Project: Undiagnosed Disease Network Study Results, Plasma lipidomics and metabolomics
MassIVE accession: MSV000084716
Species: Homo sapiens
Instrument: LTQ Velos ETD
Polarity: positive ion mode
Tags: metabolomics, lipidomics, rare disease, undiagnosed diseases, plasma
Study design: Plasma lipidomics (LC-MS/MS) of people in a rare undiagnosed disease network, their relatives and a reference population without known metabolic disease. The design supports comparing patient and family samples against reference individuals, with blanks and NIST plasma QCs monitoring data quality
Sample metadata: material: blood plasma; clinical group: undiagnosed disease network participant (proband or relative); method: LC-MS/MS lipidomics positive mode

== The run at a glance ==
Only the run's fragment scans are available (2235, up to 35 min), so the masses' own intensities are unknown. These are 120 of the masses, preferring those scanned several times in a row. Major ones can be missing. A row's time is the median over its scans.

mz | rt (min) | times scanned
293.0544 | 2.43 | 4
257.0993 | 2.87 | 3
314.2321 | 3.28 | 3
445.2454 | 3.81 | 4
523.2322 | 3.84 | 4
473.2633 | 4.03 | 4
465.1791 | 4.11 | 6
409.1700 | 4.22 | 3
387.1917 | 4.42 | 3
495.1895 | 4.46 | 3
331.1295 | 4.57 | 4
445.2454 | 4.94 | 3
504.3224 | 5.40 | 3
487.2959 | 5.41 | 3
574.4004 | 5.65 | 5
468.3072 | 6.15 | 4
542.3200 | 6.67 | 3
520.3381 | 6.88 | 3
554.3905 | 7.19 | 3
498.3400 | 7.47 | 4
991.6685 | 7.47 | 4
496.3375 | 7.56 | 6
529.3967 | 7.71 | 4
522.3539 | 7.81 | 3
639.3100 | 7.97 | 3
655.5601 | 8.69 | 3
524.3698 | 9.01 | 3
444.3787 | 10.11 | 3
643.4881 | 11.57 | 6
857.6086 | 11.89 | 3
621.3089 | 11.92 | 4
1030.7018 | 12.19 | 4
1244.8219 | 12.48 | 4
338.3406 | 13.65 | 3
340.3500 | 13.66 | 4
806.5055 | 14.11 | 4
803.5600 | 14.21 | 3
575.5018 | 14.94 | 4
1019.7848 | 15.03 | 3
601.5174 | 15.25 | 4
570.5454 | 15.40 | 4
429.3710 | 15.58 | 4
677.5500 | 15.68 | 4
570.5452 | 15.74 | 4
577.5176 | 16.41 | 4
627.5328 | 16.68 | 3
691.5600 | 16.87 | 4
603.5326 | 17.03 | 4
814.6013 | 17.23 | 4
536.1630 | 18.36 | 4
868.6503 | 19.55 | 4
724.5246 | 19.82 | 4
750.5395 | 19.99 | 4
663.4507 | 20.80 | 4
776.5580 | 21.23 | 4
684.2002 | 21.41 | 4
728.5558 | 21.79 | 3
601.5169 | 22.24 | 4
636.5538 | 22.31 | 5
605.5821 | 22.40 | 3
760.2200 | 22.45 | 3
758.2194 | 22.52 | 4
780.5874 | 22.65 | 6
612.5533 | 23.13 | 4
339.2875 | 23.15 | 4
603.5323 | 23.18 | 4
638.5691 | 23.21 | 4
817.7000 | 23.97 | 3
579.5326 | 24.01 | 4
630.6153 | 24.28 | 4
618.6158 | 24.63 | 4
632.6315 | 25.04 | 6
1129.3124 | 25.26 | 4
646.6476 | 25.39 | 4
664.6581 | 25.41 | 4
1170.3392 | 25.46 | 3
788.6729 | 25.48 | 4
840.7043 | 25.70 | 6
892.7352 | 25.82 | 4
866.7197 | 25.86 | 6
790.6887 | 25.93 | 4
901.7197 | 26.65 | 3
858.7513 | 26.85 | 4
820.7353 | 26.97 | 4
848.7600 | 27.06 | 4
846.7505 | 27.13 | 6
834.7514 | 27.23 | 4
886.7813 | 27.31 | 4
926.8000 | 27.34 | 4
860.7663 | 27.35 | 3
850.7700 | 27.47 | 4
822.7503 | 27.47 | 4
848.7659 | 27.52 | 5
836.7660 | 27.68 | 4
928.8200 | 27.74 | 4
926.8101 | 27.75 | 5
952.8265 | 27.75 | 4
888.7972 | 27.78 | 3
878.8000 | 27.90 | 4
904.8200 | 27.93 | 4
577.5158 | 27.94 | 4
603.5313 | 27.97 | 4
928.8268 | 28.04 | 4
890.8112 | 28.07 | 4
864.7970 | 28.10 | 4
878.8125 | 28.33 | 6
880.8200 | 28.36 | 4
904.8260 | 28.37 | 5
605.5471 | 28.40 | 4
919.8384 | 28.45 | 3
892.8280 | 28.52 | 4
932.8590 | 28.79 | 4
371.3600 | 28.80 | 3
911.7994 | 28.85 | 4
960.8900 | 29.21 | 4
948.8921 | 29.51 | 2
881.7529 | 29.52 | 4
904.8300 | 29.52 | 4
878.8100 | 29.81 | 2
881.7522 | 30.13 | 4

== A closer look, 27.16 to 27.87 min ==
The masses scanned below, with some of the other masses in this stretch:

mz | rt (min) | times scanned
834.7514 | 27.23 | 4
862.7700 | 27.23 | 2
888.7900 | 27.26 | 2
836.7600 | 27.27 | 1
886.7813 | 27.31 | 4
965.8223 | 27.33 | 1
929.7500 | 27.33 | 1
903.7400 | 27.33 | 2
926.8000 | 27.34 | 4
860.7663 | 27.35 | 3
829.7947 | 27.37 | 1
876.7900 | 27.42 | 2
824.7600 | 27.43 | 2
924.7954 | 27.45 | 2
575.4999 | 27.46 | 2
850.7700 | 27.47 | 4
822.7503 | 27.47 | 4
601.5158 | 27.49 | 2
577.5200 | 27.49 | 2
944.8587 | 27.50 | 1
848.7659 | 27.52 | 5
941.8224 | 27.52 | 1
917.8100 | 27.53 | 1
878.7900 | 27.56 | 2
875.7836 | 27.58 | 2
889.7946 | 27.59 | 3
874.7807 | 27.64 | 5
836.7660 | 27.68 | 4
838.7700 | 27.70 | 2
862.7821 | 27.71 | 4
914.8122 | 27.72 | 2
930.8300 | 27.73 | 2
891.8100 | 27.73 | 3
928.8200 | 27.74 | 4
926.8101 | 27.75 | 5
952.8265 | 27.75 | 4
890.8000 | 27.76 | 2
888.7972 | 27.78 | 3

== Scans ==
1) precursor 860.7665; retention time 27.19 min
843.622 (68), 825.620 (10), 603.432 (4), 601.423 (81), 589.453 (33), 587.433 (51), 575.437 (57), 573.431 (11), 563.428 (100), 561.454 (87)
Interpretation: Tentative composition C54H102NO6+.

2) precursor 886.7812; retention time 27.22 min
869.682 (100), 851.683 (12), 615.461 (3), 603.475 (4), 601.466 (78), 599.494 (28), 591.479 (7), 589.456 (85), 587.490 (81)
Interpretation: Tentative composition C56H104NO6+. Some main peaks are unassigned, so the spectrum may be mixed.

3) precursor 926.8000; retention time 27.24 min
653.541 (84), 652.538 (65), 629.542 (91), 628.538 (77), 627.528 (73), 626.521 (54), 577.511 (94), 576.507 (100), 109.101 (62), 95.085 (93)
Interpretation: Tentative composition C59H106NO6+.

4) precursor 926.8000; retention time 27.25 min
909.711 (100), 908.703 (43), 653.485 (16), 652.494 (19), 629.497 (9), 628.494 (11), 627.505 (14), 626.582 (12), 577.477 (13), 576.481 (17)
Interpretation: Tentative composition C59H106NO6+. What was isolated is the M+2 isotope of that ion.

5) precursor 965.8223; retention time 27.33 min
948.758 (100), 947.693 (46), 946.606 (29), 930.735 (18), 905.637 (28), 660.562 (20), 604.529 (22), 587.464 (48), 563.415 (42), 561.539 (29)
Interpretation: Tentative composition C61H109N2O6+. This ion alone may not settle the call.

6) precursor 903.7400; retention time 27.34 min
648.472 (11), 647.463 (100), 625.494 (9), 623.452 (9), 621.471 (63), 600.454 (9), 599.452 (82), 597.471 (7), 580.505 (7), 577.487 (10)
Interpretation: Composition C57H100NaO6+; not identified further. This scan alone may not settle the call.

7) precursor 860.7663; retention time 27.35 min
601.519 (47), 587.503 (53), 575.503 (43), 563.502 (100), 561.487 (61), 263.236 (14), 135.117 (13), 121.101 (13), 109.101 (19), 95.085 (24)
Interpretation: Lipid: TG 51:3 (C54H98O6, [M+NH4]+). Sum composition; the individual chains are not resolved.
Peak formulas, by exact mass: m/z 601.519 C39H69O4+; m/z 587.503 C38H67O4+; m/z 575.503 C37H67O4+; m/z 563.502 C36H67O4+; m/z 561.487 C36H65O4+; m/z 263.236 C18H31O+; m/z 135.117 C10H15+; m/z 121.101 C9H13+; m/z 109.101 C8H13+; m/z 95.085 C7H11+

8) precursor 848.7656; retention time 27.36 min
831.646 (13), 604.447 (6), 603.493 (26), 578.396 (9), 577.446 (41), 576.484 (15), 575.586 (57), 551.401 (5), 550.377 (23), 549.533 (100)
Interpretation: Tentative composition C53H102NO6+. This scan alone may not settle the call.

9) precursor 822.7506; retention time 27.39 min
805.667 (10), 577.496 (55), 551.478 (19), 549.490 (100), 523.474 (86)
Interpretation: Composition C51H100NO6+; not identified further. This scan alone may not settle the call.

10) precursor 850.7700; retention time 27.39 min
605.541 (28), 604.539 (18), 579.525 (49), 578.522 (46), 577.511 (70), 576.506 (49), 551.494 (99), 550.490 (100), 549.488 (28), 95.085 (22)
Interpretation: Composition C53H102NO6+; not identified further. What was isolated is the M+2 isotope of that ion.

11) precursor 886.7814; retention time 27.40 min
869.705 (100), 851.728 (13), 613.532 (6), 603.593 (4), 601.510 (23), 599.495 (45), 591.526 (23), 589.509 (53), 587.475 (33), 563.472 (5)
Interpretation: Composition C56H104NO6+; not identified further.

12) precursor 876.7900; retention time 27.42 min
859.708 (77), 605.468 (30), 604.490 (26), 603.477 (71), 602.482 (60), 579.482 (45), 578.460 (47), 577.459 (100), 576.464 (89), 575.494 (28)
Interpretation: Tentative composition C55H104NO6+. What was isolated is the M+2 isotope of that ion.

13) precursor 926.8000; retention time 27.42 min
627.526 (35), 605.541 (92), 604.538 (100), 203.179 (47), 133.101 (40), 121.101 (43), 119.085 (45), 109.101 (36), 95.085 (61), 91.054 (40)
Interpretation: Tentative composition C59H106NO6+. What was isolated is the M+2 isotope of that ion.

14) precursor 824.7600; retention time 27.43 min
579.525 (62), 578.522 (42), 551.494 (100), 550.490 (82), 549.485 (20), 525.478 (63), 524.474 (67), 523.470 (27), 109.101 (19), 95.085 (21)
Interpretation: Tentative composition C51H100NO6+. What was isolated is the M+2 isotope of that ion.

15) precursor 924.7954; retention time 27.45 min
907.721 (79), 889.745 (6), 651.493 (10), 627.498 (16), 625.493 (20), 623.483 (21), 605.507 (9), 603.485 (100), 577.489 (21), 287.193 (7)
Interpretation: Tentative composition C59H106NO6+.

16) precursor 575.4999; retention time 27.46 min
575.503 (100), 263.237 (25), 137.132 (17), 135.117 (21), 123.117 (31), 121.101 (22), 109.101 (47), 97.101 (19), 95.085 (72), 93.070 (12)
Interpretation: Ion C37H67O4+, likely [M+H-H2O]+ of C37H68O5; structure open.
Peak formulas, by exact mass: m/z 575.503 C37H67O4+ precursor; m/z 263.237 C18H31O+; m/z 137.132 C10H17+; m/z 135.117 C10H15+; m/z 123.117 C9H15+; m/z 121.101 C9H13+; m/z 109.101 C8H13+; m/z 97.101 C7H13+; m/z 95.085 C7H11+; m/z 93.070 C7H9+

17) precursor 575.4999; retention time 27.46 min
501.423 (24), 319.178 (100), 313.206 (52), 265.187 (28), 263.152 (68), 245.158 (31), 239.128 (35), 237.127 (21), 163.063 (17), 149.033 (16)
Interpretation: Composition C37H67O4+; not identified further. This scan alone may not settle the call. Some main peaks are unassigned, so the spectrum may be mixed.

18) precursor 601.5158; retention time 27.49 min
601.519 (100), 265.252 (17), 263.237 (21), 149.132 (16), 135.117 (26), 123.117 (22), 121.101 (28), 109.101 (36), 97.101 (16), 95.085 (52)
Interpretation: Ion C39H69O4+, likely [M+H-H2O]+ of C39H70O5; structure open.
Peak formulas, by exact mass: m/z 601.519 C39H69O4+ precursor; m/z 265.252 C18H33O+; m/z 263.237 C18H31O+; m/z 149.132 C11H17+; m/z 135.117 C10H15+; m/z 123.117 C9H15+; m/z 121.101 C9H13+; m/z 109.101 C8H13+; m/z 97.101 C7H13+; m/z 95.085 C7H11+

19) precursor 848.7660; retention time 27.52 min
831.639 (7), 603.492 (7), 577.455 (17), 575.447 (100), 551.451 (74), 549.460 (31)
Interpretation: Tentative composition C53H102NO6+. This scan alone may not settle the call. Some main peaks are unassigned, so the spectrum may be mixed.

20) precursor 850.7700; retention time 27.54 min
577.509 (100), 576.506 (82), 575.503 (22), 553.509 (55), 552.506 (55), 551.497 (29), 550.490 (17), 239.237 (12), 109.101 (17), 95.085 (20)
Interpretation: Tentative composition C53H102NO6+. What was isolated is the M+2 isotope of that ion.

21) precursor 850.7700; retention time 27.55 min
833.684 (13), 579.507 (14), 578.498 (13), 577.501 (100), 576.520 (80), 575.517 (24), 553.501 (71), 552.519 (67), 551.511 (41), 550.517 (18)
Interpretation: Tentative composition C53H102NO6+. What was isolated is the M+2 isotope of that ion.

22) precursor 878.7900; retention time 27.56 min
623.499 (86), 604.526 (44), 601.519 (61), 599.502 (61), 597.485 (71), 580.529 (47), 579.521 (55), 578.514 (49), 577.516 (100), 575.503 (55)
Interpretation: No formula scored well. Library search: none.

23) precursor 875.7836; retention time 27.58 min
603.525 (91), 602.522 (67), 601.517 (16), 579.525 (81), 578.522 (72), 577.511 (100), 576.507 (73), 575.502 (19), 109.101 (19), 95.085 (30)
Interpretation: Composition C55H104NO6+; not identified further. What was isolated is the M+1 isotope of that ion.

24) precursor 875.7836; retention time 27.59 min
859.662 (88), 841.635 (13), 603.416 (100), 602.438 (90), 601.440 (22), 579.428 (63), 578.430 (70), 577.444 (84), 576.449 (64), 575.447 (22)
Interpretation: Tentative composition C55H104NO6+. What was isolated is the M+1 isotope of that ion.

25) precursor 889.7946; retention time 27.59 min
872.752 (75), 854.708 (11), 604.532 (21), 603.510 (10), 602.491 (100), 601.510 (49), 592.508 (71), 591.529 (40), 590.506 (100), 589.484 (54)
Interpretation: Tentative composition C55H105N2O6+. This ion alone may not settle the call.
Peak formulas, by exact mass: m/z 604.532 C38H70NO4+; m/z 603.510 C37H67N2O4+; m/z 602.491 C38H66O5+•; m/z 592.508 C37H68O5+•; m/z 591.529 C33H71N2O6+; m/z 589.484 C37H65O5+

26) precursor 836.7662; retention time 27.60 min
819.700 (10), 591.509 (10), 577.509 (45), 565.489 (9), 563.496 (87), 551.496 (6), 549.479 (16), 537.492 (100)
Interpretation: Composition C52H102NO6+; not identified further. This scan alone may not settle the call.

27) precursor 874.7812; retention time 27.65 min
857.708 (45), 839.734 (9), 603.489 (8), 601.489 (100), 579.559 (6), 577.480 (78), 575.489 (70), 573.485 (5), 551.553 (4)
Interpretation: Tentative composition C55H104NO6+. Class: Glycerolipids. This scan alone may not settle the call.
Peak formulas, by exact mass: m/z 577.480 C36H65O5+; m/z 575.489 C36H65NO4+•; m/z 573.485 C37H65O4+

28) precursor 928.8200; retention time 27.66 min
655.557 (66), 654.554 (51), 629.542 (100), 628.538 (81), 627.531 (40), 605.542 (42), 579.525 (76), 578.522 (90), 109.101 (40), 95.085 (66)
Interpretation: Composition C59H108NO6+; not identified further. What was isolated is the M+2 isotope of that ion.

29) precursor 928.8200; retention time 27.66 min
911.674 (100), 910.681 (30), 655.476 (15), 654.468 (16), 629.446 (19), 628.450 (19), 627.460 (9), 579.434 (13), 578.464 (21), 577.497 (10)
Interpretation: Tentative composition C59H108NO6+. What was isolated is the M+2 isotope of that ion.

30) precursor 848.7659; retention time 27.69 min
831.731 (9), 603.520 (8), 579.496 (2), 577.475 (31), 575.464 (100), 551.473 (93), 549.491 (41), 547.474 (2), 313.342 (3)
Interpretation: Tentative composition C53H102NO6+. Some main peaks are unassigned, so the spectrum may be mixed.

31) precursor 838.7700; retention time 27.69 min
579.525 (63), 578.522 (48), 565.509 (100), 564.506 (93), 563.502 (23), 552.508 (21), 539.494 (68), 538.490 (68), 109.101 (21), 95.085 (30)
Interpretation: Fragments with one fitting formula: 109.101 C8H13+, 95.085 C7H11+. No formula scored well. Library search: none.

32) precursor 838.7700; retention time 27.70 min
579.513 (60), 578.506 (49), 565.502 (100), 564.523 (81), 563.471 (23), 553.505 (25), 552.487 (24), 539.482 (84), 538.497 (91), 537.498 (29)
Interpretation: Tentative composition C52H102NO6+. What was isolated is the M+2 isotope of that ion.

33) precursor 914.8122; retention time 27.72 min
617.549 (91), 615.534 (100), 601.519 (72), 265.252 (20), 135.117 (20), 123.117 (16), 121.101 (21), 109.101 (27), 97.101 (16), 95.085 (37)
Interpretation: triacylglycerol; TG 55:4; C58H104O6; [M+NH4]+. Sum composition; the individual chains are not resolved.
Peak formulas, by exact mass: m/z 617.549 C40H73O4+; m/z 615.534 C40H71O4+; m/z 601.519 C39H69O4+; m/z 265.252 C18H33O+; m/z 135.117 C10H15+; m/z 123.117 C9H15+; m/z 121.101 C9H13+; m/z 109.101 C8H13+; m/z 97.101 C7H13+; m/z 95.085 C7H11+

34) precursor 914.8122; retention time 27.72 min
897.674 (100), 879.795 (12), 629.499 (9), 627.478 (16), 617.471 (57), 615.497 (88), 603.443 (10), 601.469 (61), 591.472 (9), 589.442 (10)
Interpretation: Composition C58H108NO6+; not identified further. This scan alone may not settle the call.

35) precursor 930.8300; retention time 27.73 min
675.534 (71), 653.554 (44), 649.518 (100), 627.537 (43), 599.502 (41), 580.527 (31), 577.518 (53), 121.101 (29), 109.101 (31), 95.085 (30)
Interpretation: Fragments with one fitting formula: 121.101 C9H13+, 109.101 C8H13+, 95.085 C7H11+. No formula scored well. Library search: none.

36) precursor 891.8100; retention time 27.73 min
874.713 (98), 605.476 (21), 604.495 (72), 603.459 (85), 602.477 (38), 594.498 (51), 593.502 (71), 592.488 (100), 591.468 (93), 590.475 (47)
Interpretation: Tentative composition C55H107N2O6+. This ion alone may not settle the call. Some main peaks are unassigned, so the spectrum may be mixed.

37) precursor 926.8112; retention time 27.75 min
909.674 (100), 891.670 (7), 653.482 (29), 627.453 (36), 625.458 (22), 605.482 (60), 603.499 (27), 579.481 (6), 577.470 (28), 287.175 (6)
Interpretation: Tentative composition C59H108NO6+. This scan alone may not settle the call. Some main peaks are unassigned, so the spectrum may be mixed.

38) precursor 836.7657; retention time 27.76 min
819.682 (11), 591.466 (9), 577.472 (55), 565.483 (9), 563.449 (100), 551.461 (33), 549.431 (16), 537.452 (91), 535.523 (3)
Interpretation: Tentative composition C52H102NO6+. Some main peaks are unassigned, so the spectrum may be mixed.

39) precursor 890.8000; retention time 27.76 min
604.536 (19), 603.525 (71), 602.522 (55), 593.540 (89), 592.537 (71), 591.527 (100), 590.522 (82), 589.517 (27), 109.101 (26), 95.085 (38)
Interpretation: Tentative composition C56H106NO6+. What was isolated is the M+2 isotope of that ion.

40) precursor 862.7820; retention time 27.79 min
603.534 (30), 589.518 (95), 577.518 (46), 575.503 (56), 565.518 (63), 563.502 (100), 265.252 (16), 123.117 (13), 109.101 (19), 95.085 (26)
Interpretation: [M+NH4]+ of TG 51:2, C54H100O6 (rule-based lipid annotation). Sum composition; the individual chains are not resolved.
Peak formulas, by exact mass: m/z 603.534 C39H71O4+; m/z 589.518 C38H69O4+; m/z 577.518 C37H69O4+; m/z 575.503 C37H67O4+; m/z 565.518 C36H69O4+; m/z 563.502 C36H67O4+; m/z 265.252 C18H33O+; m/z 123.117 C9H15+; m/z 109.101 C8H13+; m/z 95.085 C7H11+

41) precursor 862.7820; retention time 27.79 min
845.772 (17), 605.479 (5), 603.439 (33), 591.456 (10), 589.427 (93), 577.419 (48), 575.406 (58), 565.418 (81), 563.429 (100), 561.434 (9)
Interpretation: Tentative composition C54H104NO6+. Some main peaks are unassigned, so the spectrum may be mixed.

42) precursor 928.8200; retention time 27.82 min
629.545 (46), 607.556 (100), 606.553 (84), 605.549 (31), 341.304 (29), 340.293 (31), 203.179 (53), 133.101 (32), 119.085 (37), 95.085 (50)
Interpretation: Composition C59H108NO6+; not identified further. What was isolated is the M+2 isotope of that ion.

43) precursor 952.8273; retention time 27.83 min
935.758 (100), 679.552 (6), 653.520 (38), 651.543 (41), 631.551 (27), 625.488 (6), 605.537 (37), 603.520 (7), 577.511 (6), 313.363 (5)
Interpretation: Tentative composition C61H110NO6+.

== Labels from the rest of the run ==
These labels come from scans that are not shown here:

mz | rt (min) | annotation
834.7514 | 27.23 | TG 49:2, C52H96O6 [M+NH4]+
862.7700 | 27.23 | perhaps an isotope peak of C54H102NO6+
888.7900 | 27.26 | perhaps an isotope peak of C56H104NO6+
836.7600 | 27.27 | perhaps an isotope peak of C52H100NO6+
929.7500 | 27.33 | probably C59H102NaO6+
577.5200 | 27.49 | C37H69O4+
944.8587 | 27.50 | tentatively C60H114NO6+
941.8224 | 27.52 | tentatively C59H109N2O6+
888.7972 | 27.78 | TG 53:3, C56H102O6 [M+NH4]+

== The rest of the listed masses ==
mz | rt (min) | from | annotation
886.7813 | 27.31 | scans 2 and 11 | tentatively C56H104NO6+ (the spectrum may be mixed)
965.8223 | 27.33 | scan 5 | tentatively C61H109N2O6+
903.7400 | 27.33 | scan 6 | probably C57H100NaO6+
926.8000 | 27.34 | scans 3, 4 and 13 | perhaps an isotope peak of C59H106NO6+
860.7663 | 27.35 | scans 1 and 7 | TG 51:3, C54H98O6 [M+NH4]+
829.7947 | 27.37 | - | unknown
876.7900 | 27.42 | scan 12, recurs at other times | perhaps an isotope peak of C55H104NO6+ (perhaps background, or a peak's tail)
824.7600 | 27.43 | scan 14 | perhaps an isotope peak of C51H100NO6+
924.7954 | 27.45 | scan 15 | tentatively C59H106NO6+
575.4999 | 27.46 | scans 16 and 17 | probably C37H68O5 [M+H-H2O]+
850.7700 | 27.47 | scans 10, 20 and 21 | perhaps an isotope peak of C53H102NO6+
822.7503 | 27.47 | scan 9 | probably C51H100NO6+
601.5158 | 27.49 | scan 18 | probably C39H70O5 [M+H-H2O]+
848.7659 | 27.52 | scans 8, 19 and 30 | tentatively C53H102NO6+
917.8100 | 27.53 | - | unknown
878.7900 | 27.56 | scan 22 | unknown
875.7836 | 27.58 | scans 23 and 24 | perhaps an isotope peak of C55H104NO6+
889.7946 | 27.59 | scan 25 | tentatively C55H105N2O6+
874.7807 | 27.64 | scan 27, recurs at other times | tentatively C55H104NO6+ (perhaps background, or a peak's tail)
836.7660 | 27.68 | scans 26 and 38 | probably C52H102NO6+
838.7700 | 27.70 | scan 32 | perhaps an isotope peak of C52H102NO6+
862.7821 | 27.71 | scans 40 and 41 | TG 51:2, C54H100O6 [M+NH4]+
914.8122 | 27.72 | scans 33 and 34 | TG 55:4, C58H104O6 [M+NH4]+
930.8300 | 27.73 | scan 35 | unknown
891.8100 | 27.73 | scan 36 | tentatively C55H107N2O6+ (the spectrum may be mixed)
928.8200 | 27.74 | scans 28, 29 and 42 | perhaps an isotope peak of C59H108NO6+
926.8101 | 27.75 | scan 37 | tentatively C59H108NO6+ (the spectrum may be mixed)
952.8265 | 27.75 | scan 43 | tentatively C61H110NO6+
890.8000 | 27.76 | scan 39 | perhaps an isotope peak of C56H106NO6+